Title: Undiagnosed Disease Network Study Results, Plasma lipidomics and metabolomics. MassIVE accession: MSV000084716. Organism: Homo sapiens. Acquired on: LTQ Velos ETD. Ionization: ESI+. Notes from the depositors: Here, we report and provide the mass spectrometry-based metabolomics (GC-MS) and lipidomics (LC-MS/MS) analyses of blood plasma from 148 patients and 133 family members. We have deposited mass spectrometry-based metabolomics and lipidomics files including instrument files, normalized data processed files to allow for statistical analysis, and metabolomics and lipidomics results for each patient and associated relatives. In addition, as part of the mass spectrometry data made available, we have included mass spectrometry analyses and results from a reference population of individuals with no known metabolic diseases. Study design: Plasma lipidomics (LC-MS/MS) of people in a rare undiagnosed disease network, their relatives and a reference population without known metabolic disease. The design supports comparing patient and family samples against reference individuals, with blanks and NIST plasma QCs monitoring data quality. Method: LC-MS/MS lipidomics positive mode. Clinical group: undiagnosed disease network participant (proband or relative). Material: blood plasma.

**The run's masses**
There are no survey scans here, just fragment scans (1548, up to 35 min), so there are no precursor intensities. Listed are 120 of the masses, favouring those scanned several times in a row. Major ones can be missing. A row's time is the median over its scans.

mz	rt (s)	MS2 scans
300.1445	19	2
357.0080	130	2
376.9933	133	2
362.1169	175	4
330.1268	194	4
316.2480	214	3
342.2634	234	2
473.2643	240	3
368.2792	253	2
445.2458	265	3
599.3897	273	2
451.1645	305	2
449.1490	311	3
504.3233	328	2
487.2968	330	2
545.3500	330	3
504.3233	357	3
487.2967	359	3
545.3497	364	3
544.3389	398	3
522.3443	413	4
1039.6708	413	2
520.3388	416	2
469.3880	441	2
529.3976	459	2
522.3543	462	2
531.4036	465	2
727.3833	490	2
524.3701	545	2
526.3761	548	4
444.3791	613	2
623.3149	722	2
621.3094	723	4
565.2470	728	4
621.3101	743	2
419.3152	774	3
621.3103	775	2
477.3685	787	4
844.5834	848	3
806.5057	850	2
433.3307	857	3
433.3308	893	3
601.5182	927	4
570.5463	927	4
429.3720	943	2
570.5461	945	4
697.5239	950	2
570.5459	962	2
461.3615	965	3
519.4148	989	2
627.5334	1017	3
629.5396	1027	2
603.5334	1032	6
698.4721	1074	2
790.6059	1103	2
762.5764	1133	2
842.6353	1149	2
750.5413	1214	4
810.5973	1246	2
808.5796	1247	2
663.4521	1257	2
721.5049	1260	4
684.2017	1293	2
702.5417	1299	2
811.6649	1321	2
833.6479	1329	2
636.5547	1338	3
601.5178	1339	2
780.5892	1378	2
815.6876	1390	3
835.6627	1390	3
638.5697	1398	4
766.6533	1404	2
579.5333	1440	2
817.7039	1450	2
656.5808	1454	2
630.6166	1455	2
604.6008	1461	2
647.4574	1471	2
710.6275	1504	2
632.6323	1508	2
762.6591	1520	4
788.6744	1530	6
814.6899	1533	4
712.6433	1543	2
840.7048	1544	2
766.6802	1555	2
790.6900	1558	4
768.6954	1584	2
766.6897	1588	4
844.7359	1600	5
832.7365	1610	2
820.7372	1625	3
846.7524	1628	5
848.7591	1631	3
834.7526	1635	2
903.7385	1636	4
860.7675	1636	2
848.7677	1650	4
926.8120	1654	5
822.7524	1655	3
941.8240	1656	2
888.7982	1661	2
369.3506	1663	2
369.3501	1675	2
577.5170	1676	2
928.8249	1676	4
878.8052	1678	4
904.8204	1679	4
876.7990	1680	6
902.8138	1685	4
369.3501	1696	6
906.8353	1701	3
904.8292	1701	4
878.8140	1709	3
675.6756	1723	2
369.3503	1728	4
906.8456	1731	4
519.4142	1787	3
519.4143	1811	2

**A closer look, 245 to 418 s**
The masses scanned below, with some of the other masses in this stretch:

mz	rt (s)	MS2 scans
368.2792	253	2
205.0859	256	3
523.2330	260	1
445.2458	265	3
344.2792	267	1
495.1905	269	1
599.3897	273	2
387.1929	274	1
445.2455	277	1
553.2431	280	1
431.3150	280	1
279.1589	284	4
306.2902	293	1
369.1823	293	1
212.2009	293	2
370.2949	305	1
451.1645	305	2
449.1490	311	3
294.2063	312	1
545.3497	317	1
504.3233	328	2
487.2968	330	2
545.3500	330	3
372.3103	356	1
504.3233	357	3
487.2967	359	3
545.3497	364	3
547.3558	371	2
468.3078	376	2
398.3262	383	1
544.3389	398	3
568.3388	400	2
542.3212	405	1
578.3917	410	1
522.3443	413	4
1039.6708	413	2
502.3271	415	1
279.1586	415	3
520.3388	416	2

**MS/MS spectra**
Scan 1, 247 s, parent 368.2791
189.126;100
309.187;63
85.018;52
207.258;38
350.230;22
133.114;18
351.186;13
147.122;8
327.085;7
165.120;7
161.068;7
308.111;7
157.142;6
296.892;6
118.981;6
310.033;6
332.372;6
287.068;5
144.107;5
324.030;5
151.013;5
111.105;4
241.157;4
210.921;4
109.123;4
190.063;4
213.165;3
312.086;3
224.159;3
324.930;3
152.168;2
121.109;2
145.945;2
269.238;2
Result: Best ion formula, uncertain: C21H38NO4+. Much of the strong signal is not assigned to this ion.

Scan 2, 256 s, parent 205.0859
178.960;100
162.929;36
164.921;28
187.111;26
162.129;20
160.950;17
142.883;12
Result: Likely inorganic or metal-containing ion. Confidence 0.80.

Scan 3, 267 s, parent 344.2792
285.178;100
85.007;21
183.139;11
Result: Best ion formula, uncertain: C19H38NO4+. This scan alone may not settle the call. Much of the strong signal is not assigned to this ion.

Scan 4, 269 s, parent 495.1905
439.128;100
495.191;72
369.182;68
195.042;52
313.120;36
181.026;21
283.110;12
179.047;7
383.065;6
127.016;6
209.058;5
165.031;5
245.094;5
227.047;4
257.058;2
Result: Losses from the precursor: C4H8 to 439.128. Formula candidates: C21H37O9P2+, score 0.55. If right, neutral C21H36O9P2, [M+H]+. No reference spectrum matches.

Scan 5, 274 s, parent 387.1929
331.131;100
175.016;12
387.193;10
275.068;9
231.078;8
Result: Losses from the precursor: C4H8 to 331.131. Best ion formula, uncertain: C22H23N6O+. May be an in-source fragment. Confidence 0.64.

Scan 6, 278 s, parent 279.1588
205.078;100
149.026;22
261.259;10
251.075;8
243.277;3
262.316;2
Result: Ion formula C16H23O4+; adduct and structure open. This scan alone may not settle the call. Much of the strong signal is not assigned to this ion.

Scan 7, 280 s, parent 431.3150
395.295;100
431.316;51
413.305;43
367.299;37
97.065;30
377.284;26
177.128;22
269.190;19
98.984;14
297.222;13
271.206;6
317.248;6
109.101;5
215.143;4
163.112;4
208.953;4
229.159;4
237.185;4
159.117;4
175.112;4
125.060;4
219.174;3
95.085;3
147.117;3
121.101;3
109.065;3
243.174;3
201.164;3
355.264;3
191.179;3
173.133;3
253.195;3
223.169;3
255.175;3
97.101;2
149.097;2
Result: Level 3: C27H42O4 | [M+H]+ | C1CC2C3C(O)CC4=CC(=O)CCC4(C)C3CCC2(C)C1C(C)CCCC(C)C(=O)O or isomer. Compound class: Lipids and lipid-like molecules > Steroids and steroid derivatives.

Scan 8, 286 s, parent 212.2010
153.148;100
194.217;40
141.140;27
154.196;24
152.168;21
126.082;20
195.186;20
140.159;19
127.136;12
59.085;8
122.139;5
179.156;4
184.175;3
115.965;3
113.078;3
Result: Best ion formula, uncertain: C13H26NO+. This scan alone may not settle the call. Much of the strong signal is not assigned to this ion.

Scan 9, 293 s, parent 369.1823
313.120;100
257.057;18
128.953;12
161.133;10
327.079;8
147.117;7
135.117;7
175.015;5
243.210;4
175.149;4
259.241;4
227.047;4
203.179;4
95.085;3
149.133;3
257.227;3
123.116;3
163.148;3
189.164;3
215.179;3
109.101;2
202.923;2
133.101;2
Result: Losses from the precursor: C4H8 to 313.120. Best ion formula, uncertain: C21H25N2O4+. Confidence 0.63.

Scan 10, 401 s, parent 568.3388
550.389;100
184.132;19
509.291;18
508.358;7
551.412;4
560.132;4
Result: Ion formula C30H51NO7P+; adduct and structure open. This scan alone may not settle the call. Much of the strong signal is not assigned to this ion.

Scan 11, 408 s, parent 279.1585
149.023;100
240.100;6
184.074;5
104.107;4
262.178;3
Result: [M+H]+ of C16H22O4; a weak lead is Dibutyl phthalate, CCCCOC(=O)c1ccccc1C(=O)OCCCC or something close to it. Confidence 0.51. Class: Benzene and substituted derivatives.

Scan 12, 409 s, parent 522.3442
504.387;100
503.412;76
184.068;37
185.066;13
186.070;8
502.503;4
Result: Best ion formula, uncertain: C26H51NO7P+. The selected precursor is its M+2 isotope peak.

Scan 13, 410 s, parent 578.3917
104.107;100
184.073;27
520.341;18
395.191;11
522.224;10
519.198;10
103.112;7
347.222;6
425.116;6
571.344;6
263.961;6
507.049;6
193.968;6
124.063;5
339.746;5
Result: Low-mass fragments fit 104.107 C5H14NO+, 103.112 C6H15O+. Possible markers: 104.107 (choline). Formula: undetermined. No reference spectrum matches.

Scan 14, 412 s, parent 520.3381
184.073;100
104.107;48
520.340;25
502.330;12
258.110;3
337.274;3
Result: lysophosphatidylcholine; LPC 18:2; C26H50NO7P; [M+H]+.

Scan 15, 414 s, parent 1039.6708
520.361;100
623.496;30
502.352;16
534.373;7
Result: Appears at about the same time as scan 14, and together they fit one molecule, C26H50NO7P, as [M+H]+ there and [2M+H]+ here. So this ion is probably C52H101N2O14P2+.

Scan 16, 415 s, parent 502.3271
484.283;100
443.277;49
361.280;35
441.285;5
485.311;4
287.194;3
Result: Best ion formula, uncertain: C26H49NO6P+. This scan alone may not settle the call.

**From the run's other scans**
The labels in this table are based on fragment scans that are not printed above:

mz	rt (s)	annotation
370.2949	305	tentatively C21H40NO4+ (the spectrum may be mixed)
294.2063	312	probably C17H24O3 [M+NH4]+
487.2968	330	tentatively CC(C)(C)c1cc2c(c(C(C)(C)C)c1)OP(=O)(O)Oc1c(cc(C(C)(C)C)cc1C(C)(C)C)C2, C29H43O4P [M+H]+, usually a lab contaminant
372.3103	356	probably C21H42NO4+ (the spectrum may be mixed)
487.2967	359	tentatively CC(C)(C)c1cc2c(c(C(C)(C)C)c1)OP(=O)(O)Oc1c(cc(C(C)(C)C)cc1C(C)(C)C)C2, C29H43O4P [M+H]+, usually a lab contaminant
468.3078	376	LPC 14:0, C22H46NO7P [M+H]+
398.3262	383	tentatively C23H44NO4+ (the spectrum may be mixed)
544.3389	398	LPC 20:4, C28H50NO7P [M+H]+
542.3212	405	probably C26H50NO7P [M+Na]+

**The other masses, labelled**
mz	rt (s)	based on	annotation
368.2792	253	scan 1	tentatively C21H38NO4+ (the spectrum may be mixed)
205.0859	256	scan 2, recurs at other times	probably an inorganic or metal-containing ion (perhaps background, or a peak's tail)
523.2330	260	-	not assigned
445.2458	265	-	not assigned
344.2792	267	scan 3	tentatively C19H38NO4+ (the spectrum may be mixed)
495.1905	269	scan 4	not assigned
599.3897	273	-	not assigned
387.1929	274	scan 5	tentatively C22H23N6O+
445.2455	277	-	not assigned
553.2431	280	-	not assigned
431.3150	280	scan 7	tentatively CC(CCCC(C)C1CCC2C3C(O)CC4=CC(=O)CCC4(C)C3CCC12C)C(=O)O or an isomer, C27H42O4 [M+H]+
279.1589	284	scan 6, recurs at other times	probably C16H23O4+ (the spectrum may be mixed) (perhaps background, or a peak's tail)
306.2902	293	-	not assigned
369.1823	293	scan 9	tentatively C21H25N2O4+
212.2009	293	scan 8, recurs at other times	tentatively C13H26NO+ (the spectrum may be mixed) (perhaps background, or a peak's tail)
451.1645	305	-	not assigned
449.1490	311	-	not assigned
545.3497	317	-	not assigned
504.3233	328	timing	probably [M+NH4]+ of the molecule that gives 487.2968 (C29H43O4P), usually a lab contaminant
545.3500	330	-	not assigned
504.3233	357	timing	probably [M+NH4]+ of the molecule that gives 487.2967 (C29H43O4P), usually a lab contaminant
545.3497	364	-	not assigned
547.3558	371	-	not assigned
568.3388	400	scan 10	probably C30H51NO7P+ (the spectrum may be mixed)
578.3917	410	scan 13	not assigned
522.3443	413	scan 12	perhaps an isotope peak of C26H51NO7P+
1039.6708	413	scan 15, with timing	probably [2M+H]+ of the molecule that gives 520.3388 (LPC 18:2)
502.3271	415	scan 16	tentatively C26H49NO6P+
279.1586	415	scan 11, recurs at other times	tentatively Dibutyl phthalate or an isomer, C16H22O4 [M+H]+, usually a lab contaminant (perhaps background, or a peak's tail)
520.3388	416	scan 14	LPC 18:2, C26H50NO7P [M+H]+

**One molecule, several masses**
- At 330 s, 2 masses probably come from one molecule, tentatively CC(C)(C)c1cc2c(c(C(C)(C)C)c1)OP(=O)(O)Oc1c(cc(C(C)(C)C)cc1C(C)(C)C)C2 (C29H43O4P), usually a lab contaminant: 487.2968 [M+H]+ and 504.3233 [M+NH4]+.
- At 359 s, 2 masses probably come from one molecule, tentatively CC(C)(C)c1cc2c(c(C(C)(C)C)c1)OP(=O)(O)Oc1c(cc(C(C)(C)C)cc1C(C)(C)C)C2 (C29H43O4P), usually a lab contaminant: 487.2967 [M+H]+ and 504.3233 [M+NH4]+.
- At 416 s, 2 masses probably come from one molecule, LPC 18:2 (C26H50NO7P): 520.3388 [M+H]+ and 1039.6708 [2M+H]+.